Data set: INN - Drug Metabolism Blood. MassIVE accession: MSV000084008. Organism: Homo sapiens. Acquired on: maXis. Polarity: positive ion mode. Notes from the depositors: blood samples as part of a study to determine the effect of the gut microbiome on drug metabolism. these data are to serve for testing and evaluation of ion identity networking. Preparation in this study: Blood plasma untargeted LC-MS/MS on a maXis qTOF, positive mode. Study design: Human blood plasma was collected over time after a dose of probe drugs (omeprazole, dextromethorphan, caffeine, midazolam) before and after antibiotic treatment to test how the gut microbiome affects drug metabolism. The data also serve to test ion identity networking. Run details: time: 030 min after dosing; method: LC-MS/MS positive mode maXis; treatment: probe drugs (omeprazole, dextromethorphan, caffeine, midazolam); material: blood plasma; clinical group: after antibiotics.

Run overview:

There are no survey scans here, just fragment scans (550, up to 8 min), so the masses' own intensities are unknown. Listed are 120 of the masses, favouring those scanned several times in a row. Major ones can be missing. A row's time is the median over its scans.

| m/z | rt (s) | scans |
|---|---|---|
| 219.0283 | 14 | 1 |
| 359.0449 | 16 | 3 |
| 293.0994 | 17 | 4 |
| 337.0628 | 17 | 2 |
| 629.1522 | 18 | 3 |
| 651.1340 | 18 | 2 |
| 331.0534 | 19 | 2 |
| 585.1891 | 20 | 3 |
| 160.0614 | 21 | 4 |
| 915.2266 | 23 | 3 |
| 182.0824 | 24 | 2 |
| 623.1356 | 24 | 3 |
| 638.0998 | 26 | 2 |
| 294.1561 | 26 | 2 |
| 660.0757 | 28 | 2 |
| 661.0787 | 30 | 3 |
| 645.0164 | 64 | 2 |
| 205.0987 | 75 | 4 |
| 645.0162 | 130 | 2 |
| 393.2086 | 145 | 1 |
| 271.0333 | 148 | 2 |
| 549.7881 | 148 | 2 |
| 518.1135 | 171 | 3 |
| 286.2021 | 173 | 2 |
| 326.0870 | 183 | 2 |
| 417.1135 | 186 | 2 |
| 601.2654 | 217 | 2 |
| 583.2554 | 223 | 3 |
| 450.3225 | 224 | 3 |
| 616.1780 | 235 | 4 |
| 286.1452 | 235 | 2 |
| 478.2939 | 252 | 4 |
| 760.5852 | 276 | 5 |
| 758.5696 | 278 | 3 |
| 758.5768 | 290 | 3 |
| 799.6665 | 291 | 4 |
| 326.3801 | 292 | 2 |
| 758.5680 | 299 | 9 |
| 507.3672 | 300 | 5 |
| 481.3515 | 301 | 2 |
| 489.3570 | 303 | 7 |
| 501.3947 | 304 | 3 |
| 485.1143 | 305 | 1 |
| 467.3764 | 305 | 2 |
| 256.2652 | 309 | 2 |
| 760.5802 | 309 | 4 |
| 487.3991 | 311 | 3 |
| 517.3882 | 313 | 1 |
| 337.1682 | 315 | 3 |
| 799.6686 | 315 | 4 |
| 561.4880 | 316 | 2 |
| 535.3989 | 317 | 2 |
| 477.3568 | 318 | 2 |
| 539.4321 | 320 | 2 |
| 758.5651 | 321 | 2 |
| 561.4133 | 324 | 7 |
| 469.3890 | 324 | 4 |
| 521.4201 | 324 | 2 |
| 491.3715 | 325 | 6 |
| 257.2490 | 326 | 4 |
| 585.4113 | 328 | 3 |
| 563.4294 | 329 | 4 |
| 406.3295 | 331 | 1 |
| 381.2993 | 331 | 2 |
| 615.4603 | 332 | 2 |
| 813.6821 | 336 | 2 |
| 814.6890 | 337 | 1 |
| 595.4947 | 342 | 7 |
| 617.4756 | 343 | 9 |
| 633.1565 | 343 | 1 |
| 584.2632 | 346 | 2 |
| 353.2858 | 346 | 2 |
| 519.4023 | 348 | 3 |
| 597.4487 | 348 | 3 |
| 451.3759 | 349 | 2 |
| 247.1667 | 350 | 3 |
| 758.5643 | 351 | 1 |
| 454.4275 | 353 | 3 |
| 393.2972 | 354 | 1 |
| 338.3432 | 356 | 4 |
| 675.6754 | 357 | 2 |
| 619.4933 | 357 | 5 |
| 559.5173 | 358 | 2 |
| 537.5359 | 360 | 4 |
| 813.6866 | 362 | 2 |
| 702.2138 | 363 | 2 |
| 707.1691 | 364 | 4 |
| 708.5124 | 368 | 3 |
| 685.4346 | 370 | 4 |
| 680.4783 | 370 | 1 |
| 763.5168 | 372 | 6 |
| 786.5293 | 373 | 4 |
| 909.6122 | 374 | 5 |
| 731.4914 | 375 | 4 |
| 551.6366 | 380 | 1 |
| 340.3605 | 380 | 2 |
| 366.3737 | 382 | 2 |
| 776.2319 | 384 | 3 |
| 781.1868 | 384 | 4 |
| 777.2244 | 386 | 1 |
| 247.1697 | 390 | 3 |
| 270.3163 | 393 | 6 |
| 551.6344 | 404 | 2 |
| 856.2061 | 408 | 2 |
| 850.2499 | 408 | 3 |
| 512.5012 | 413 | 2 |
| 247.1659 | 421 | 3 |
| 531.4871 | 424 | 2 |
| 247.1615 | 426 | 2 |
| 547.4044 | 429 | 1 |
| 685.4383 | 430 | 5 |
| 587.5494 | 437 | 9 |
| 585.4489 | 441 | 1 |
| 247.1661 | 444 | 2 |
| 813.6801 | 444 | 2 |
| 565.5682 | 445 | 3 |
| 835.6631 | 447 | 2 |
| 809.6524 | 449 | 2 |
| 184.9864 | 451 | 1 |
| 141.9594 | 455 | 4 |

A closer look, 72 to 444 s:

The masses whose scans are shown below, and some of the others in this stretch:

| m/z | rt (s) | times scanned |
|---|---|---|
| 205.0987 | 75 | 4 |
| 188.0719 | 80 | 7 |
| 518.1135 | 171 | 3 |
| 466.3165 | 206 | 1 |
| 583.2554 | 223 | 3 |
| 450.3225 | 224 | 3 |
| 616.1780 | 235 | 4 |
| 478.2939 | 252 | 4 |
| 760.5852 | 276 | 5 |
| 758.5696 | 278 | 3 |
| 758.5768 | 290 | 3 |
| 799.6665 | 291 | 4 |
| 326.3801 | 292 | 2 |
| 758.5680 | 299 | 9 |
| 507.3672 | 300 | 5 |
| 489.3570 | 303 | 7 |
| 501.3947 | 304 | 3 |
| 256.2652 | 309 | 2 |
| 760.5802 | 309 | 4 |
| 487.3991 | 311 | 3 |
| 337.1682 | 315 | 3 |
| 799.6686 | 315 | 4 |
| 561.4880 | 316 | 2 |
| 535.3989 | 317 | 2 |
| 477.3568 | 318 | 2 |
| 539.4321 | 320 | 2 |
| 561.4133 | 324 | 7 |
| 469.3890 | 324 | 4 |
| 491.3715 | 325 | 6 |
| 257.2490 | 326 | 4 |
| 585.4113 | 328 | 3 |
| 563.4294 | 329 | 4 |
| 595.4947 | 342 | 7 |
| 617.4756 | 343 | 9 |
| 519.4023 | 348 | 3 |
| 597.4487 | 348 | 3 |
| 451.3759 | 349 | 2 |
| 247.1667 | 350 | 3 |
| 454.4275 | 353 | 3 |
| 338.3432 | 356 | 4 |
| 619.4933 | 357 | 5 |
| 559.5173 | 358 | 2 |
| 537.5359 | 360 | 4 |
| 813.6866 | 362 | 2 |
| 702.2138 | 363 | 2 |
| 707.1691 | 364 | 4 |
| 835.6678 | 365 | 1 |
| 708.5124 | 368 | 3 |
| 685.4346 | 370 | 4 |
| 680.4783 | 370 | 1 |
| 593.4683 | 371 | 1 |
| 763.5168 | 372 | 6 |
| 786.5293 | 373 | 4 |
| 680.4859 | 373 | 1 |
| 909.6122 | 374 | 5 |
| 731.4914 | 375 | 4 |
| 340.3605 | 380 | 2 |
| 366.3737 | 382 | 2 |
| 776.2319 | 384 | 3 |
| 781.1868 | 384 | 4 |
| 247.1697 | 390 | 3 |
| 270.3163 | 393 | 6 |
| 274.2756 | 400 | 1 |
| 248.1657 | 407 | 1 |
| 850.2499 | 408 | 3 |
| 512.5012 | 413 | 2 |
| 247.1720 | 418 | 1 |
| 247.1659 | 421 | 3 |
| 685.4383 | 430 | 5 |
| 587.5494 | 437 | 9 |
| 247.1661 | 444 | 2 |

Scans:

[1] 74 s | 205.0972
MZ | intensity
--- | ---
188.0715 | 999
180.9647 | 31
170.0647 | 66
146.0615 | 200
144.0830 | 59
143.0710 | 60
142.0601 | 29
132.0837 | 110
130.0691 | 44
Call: [M+H]+ of Tryptophan (C11H12N2O2); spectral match. NC(Cc1c[nH]c2ccccc12)C(=O)O Could also be O=C(O)CNCc1c[nH]c2ccccc12. Class: Indoles and derivatives.
Assigned peaks: 146.0615 = C9H8NO+ (loss of C2H5NO); 188.0715 = C11H10NO2+ (loss of NH3)

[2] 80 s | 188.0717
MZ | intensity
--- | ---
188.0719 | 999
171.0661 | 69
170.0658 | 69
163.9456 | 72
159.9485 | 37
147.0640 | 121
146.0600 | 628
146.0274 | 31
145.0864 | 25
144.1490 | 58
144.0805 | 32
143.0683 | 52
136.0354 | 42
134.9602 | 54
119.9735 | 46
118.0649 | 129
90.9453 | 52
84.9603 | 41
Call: Elutes with scan 1, and the two masses fit one molecule, C11H12N2O2, as [M+H]+ there and [M+H-NH3]+ here. That would make the ion C11H10NO2+.
Assigned peaks: 118.0649 = C8H8N+ (loss of C3H2O2); 144.0805 = C10H10N+ (loss of CO2); 146.0600 = C9H8NO+ (loss of C2H2O); 188.0719 = C11H10NO2+ precursor

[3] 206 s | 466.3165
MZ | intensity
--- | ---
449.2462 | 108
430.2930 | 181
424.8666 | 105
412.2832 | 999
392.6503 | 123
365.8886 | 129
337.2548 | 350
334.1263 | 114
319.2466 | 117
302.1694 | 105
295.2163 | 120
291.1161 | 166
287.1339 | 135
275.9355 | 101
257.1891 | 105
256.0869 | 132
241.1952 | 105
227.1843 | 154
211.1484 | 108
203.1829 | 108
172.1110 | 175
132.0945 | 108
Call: Ion formula C26H44NO6+; adduct and structure open. (p = 0.93). Likely class: Steroids and steroid derivatives.
Assigned peaks: 172.1110 = C12H14N+; 211.1484 = C16H19+; 241.1952 = C18H25+; 257.1891 = C18H25O+; 319.2466 = C17H35O5+ (loss of C9H9NO); 412.2832 = C26H38NO3+ (loss of 3 H2O); 430.2930 = C26H40NO4+ (loss of 2 H2O)

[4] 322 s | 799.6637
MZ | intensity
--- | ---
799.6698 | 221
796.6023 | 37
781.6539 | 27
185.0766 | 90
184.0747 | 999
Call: [M+H]+ of SM 41:2;O2, C46H91N2O6P. (p = 0.98)

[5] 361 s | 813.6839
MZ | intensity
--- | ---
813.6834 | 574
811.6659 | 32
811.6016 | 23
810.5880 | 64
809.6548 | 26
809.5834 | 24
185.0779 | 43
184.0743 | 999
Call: Level 3: SM 42:2;O2 | C47H93N2O6P | [M+H]+.

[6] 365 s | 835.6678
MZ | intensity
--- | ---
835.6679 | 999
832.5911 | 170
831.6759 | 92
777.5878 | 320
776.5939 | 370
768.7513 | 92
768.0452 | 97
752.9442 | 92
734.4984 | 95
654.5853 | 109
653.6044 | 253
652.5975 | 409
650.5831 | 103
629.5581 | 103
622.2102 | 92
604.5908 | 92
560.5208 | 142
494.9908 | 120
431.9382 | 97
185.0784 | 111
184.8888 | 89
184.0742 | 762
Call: Elutes with scan 5, and together they fit one molecule, C47H93N2O6P, as [M+H]+ there and [M+Na]+ here. So this ion is probably C47H93N2NaO6P+.
Assigned peaks: 776.5939 = C44H84NNaO6P+ (loss of C3H9N); 777.5878 = C43H83N2NaO6P+ (loss of C4H10); 835.6679 = C47H93N2NaO6P+ precursor

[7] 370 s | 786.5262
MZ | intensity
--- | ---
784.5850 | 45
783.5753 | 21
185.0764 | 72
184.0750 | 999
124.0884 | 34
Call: Best ion formula, uncertain: C42H77NO10P+. (p = 0.79) Likely class: Glycerophospholipids.

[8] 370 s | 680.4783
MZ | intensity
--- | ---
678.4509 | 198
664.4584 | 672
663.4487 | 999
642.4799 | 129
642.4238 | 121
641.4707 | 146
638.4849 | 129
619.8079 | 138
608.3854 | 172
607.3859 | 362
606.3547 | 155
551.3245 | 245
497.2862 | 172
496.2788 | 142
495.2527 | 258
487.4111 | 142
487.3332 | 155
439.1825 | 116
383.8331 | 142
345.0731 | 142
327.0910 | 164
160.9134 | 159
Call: Tentatively Tris(2,4-di-tert-butylphenyl)phosphate, CC(C)(C)c1ccc(OP(=O)(Oc2ccc(C(C)(C)C)cc2C(C)(C)C)Oc2ccc(C(C)(C)C)cc2C(C)(C)C)c(C(C)(C)C)c1 (C42H63O4P, [M+NH4]+). A better scan would help confirm this. (p = 0.55).
Assigned peaks: 487.3332 = C30H48O3P+ (loss of C12H19NO); 497.2862 = C30H42O4P+ (loss of C12H25N); 551.3245 = C34H48O4P+ (loss of C8H19N); 607.3859 = C38H56O4P+ (loss of C4H11N); 608.3854 = C37H55NO4P+ (loss of C5H12); 641.4707 = C40H66O4P+ (loss of C2HN); 663.4487 = C42H64O4P+ (loss of NH3)
Chance of each structure for C42H63O4P [M+NH4]+: Tris(2,4-di-tert-butylphenyl)phosphate, CC(C)(C)c1ccc(OP(=O)(Oc2ccc(C(C)(C)C)cc2C(C)(C)C)Oc2ccc(C(C)(C)C)cc2C(C)(C)C)c(C(C)(C)C)c1 0.55; none of these 0.45

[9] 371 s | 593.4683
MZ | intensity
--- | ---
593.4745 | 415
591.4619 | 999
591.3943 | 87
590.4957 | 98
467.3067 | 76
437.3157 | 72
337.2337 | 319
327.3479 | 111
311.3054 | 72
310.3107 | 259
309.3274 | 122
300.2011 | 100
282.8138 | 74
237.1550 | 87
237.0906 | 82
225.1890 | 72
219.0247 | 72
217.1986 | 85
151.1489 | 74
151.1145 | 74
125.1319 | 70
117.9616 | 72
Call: Best ion formula, uncertain: C36H63O6+. The selected precursor is its M+2 isotope peak. (p = 0.63)

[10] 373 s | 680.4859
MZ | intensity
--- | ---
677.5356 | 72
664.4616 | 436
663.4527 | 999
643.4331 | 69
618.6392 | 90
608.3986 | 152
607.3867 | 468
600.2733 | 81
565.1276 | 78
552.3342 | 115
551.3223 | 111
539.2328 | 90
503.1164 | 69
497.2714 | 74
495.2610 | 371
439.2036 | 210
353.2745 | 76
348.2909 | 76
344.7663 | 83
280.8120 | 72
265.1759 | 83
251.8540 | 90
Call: Tentatively Tris(2,4-di-tert-butylphenyl)phosphate, CC(C)(C)c1ccc(OP(=O)(Oc2ccc(C(C)(C)C)cc2C(C)(C)C)Oc2ccc(C(C)(C)C)cc2C(C)(C)C)c(C(C)(C)C)c1 (C42H63O4P, [M+NH4]+). A better scan would help confirm this. (p = 0.51).
Assigned peaks: 439.2036 = C26H32O4P+; 495.2610 = C30H40O4P+ (loss of C12H27N); 551.3223 = C34H48O4P+ (loss of C8H19N); 607.3867 = C38H56O4P+ (loss of C4H11N); 663.4527 = C42H64O4P+ (loss of NH3)
Chance of each structure for C42H63O4P [M+NH4]+: Tris(2,4-di-tert-butylphenyl)phosphate, CC(C)(C)c1ccc(OP(=O)(Oc2ccc(C(C)(C)C)cc2C(C)(C)C)Oc2ccc(C(C)(C)C)cc2C(C)(C)C)c(C(C)(C)C)c1 0.51; none of these 0.49

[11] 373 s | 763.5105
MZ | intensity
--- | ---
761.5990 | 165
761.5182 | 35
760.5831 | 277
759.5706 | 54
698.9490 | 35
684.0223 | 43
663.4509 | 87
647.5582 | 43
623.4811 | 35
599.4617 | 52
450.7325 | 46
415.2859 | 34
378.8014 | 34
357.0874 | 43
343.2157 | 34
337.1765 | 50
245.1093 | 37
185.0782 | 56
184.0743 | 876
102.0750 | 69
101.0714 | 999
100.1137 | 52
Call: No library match. No formula scored well. Small ions: 101.0714 C4H9N2O+, 100.1137 C6H14N+.

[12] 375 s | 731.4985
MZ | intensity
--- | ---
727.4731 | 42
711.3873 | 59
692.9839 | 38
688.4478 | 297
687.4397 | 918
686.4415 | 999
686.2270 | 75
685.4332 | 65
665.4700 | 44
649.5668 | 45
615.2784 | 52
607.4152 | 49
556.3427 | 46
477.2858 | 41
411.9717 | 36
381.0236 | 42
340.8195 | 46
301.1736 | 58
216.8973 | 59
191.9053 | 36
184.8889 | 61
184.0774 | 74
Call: Best ion formula, uncertain: C41H73NaO7P+. This ion alone may not settle the call.

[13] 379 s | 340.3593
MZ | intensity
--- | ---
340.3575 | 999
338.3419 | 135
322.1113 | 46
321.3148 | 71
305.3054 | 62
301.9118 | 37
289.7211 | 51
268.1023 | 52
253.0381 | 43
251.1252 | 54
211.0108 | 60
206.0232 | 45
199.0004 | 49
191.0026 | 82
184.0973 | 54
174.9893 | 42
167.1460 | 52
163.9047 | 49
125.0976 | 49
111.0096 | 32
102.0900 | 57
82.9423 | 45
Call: Best ion formula, uncertain: C22H46NO+. A better scan would help confirm this.

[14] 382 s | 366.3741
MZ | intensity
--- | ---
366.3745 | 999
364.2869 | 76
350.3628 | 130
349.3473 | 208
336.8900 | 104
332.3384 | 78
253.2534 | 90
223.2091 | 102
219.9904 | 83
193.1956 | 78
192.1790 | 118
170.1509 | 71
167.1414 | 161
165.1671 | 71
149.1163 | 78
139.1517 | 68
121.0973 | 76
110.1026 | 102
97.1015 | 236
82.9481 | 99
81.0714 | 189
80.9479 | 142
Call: Best ion formula, uncertain: C24H48NO+.

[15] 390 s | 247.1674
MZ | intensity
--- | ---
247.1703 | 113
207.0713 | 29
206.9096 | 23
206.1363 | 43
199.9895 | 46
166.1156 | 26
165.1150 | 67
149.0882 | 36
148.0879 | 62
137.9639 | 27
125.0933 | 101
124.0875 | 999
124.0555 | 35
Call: Best ion formula, uncertain: C12H19N6+. (p = 0.74).
Assigned peaks: 124.0875 = C6H10N3+ (loss of C6H9N3); 148.0879 = C8H10N3+ (loss of C4H9N3); 165.1150 = C8H13N4+ (loss of C4H6N2)

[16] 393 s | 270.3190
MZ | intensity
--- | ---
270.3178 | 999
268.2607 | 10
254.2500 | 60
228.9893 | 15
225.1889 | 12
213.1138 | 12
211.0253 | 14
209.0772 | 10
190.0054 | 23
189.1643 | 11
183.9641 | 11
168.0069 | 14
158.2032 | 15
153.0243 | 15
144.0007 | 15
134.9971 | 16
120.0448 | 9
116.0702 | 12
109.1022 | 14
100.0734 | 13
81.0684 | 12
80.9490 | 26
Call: Best ion formula, uncertain: C18H40N+. A better scan would help confirm this.

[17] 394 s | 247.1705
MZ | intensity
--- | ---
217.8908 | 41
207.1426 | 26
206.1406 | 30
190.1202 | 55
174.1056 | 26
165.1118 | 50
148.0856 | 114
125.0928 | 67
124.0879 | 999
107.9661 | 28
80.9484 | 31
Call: Best ion formula, uncertain: C16H23O2+. (p = 0.54)

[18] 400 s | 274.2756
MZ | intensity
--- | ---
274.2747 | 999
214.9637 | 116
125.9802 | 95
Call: Best ion formula, uncertain: C16H36NO2+. A better scan would help confirm this.

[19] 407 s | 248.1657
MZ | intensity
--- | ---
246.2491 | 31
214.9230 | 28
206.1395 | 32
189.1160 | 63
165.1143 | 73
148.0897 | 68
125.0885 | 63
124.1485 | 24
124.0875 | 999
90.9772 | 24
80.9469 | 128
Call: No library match. Candidate ion formulas, none certain: C15H22NO2+, score 0.67. Top candidate: [M+H]+ of C15H21NO2.

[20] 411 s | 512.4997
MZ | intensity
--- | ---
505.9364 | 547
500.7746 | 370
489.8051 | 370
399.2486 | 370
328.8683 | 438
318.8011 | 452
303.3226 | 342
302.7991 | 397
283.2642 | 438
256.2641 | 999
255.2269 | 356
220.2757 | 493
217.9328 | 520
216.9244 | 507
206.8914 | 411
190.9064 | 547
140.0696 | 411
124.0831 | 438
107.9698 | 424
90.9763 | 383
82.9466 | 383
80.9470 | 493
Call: Best ion formula, uncertain: C32H66NO3+. A better scan would help confirm this.

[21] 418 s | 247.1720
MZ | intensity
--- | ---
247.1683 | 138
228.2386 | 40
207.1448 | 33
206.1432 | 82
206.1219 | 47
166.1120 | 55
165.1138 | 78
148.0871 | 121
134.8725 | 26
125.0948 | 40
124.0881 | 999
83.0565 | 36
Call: Best ion formula, uncertain: C16H23O2+. (p = 0.54)

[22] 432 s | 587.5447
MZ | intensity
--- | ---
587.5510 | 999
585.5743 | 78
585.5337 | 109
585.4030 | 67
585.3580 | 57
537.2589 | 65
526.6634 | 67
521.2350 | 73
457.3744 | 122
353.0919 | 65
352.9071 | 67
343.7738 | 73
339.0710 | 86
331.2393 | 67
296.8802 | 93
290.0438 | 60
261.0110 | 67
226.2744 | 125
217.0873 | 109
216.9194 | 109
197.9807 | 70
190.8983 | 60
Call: Best ion formula, uncertain: C36H72N2NaO2+. This ion alone may not settle the call.

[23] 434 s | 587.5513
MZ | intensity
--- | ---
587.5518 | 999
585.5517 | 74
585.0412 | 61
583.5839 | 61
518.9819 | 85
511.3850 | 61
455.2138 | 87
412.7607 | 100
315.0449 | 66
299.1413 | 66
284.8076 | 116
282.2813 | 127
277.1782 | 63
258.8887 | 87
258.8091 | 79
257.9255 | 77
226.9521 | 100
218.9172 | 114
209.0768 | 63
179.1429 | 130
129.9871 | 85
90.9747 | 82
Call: Best ion formula, uncertain: C36H72N2NaO2+. This ion alone may not settle the call.

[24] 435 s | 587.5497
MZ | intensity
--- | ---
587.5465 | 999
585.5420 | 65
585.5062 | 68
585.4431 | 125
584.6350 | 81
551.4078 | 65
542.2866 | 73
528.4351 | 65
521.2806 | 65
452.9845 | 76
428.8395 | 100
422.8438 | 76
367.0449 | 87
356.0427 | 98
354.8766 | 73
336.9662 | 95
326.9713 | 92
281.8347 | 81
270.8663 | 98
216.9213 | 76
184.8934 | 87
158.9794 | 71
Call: Ion formula C36H72N2NaO2+; adduct and structure open. This ion alone may not settle the call.

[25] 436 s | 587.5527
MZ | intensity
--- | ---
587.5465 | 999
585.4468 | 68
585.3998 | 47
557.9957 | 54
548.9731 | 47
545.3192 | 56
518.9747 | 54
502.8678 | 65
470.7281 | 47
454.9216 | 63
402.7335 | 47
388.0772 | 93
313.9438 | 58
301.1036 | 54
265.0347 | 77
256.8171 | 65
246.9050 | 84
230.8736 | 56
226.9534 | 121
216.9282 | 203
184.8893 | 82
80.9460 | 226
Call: Best ion formula, uncertain: C36H72N2NaO2+. This ion alone may not settle the call.

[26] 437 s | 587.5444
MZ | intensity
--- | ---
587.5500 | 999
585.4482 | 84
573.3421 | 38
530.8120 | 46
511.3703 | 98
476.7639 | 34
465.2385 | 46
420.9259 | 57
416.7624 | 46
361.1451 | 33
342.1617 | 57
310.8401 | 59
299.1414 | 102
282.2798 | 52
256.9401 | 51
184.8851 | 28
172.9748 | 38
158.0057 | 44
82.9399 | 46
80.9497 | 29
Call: Best ion formula, uncertain: C36H72N2NaO2+. This ion alone may not settle the call.

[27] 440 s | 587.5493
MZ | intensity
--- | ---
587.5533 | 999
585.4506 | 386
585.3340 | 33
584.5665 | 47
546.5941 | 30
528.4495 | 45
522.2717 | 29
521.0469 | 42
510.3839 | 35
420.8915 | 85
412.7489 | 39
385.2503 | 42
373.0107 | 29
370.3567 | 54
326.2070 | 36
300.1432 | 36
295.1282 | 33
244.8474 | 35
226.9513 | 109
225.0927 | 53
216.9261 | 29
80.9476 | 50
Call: Ion formula C36H72N2NaO2+; adduct and structure open. This ion alone may not settle the call.

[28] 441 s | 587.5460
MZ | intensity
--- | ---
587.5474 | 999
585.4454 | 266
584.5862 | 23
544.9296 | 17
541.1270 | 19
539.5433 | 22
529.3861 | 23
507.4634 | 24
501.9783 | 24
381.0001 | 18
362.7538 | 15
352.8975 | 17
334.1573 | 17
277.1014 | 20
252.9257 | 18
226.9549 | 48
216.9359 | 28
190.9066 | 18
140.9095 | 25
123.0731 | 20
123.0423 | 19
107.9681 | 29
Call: Ion formula C36H72N2NaO2+; adduct and structure open. This ion alone may not settle the call.

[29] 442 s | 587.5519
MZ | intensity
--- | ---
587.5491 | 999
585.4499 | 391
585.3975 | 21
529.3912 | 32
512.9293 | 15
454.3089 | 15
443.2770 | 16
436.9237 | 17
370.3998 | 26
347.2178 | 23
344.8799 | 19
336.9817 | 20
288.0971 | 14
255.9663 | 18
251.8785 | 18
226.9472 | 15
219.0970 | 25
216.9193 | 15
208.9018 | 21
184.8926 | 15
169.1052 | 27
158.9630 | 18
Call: Ion formula C36H72N2NaO2+; adduct and structure open. This ion alone may not settle the call.

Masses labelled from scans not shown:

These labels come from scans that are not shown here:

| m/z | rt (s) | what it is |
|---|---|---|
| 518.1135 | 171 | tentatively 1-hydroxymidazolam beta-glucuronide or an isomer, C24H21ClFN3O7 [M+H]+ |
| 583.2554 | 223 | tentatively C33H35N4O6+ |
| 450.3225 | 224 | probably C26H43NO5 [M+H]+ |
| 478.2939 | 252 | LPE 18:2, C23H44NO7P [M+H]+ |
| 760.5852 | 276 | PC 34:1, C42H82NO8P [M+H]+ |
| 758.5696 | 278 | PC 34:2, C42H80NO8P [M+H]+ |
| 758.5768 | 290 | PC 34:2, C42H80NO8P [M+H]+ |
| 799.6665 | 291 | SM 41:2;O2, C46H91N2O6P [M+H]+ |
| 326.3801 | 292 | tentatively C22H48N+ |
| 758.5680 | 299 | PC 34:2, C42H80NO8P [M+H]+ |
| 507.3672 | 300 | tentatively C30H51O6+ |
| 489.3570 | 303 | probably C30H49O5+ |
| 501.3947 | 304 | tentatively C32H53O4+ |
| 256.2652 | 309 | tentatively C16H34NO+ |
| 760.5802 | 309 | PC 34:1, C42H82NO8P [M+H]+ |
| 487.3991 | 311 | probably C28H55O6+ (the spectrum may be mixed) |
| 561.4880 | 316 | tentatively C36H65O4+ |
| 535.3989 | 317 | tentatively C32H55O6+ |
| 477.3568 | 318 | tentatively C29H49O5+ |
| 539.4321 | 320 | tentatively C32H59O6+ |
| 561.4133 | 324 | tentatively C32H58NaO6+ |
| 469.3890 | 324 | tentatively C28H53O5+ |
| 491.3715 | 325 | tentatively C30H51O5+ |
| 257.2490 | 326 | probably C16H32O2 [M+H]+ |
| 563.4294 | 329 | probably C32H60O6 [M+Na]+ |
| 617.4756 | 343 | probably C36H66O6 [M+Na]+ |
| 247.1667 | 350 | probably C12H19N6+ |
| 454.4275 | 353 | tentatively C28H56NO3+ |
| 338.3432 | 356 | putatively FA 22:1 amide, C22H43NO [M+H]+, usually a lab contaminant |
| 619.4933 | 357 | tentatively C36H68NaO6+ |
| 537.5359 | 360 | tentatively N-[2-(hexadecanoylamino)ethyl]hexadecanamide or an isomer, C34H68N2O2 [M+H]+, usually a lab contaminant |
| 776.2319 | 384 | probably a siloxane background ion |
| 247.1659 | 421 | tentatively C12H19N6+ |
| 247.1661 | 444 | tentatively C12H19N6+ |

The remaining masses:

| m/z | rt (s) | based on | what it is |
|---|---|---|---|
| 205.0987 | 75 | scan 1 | putatively Tryptophan or an isomer, C11H12N2O2 [M+H]+ |
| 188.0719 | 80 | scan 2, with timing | probably [M+H-NH3]+ of the molecule that gives 205.0987 (putatively Tryptophan or an isomer) |
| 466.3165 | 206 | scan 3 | C26H44NO6+ |
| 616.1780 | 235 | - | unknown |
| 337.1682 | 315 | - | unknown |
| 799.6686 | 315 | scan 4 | SM 41:2;O2, C46H91N2O6P [M+H]+ |
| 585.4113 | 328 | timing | probably [M+2Na-H]+ of the molecule that gives 563.4294 (C32H60O6) |
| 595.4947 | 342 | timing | probably [M+H]+ of the molecule that gives 617.4756 (C36H66O6) |
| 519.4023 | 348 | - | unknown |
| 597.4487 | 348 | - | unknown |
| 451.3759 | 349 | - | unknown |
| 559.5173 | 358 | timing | probably [M+Na]+ of the molecule that gives 537.5359 (tentatively N-[2-(hexadecanoylamino)ethyl]hexadecanamide or an isomer), usually a lab contaminant |
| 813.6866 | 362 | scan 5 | SM 42:2;O2, C47H93N2O6P [M+H]+ |
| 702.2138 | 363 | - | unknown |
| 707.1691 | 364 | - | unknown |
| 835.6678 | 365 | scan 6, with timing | probably [M+Na]+ of the molecule that gives 813.6866 (SM 42:2;O2) |
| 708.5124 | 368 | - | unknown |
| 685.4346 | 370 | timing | probably [M+Na]+ of the molecule that gives 680.4783 (tentatively Tris(2,4-di-tert-butylphenyl)phosphate), usually a lab contaminant |
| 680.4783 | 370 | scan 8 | tentatively Tris(2,4-di-tert-butylphenyl)phosphate, C42H63O4P [M+NH4]+, usually a lab contaminant |
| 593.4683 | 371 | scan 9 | perhaps an isotope peak of C36H63O6+ |
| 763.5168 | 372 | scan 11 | unknown |
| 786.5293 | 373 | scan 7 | tentatively C42H77NO10P+ |
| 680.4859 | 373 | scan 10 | tentatively Tris(2,4-di-tert-butylphenyl)phosphate, C42H63O4P [M+NH4]+, usually a lab contaminant |
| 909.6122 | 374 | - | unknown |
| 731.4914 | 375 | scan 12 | tentatively C41H73NaO7P+ |
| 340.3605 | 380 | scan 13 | tentatively C22H46NO+ |
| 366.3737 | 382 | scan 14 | tentatively C24H48NO+ |
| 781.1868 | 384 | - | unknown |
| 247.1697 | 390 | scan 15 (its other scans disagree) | tentatively C12H19N6+ |
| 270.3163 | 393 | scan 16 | tentatively C18H40N+ |
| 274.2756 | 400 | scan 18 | tentatively C16H36NO2+ |
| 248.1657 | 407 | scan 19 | unknown |
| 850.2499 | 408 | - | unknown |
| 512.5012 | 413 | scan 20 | tentatively C32H66NO3+ |
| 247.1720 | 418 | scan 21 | tentatively C16H23O2+ |
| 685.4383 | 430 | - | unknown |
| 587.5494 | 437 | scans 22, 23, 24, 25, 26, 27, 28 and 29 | tentatively C36H72N2NaO2+ |

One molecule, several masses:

- At 75 s, 2 masses probably come from one molecule, putatively Tryptophan or an isomer (C11H12N2O2): 205.0987 [M+H]+ and 188.0719 [M+H-NH3]+.
- At 329 s, 2 masses probably come from one molecule, C32H60O6: 563.4294 [M+Na]+ and 585.4113 [M+2Na-H]+.
- At 343 s, 2 masses probably come from one molecule, C36H66O6: 617.4756 [M+Na]+ and 595.4947 [M+H]+.
- At 360 s, 2 masses probably come from one molecule, tentatively N-[2-(hexadecanoylamino)ethyl]hexadecanamide or an isomer (C34H68N2O2), usually a lab contaminant: 537.5359 [M+H]+ and 559.5173 [M+Na]+.
- At 362 s, 2 masses probably come from one molecule, SM 42:2;O2 (C47H93N2O6P): 813.6866 [M+H]+ and 835.6678 [M+Na]+.
- At 370 s, 2 masses probably come from one molecule, tentatively Tris(2,4-di-tert-butylphenyl)phosphate (C42H63O4P), usually a lab contaminant: 680.4783 [M+NH4]+ and 685.4346 [M+Na]+.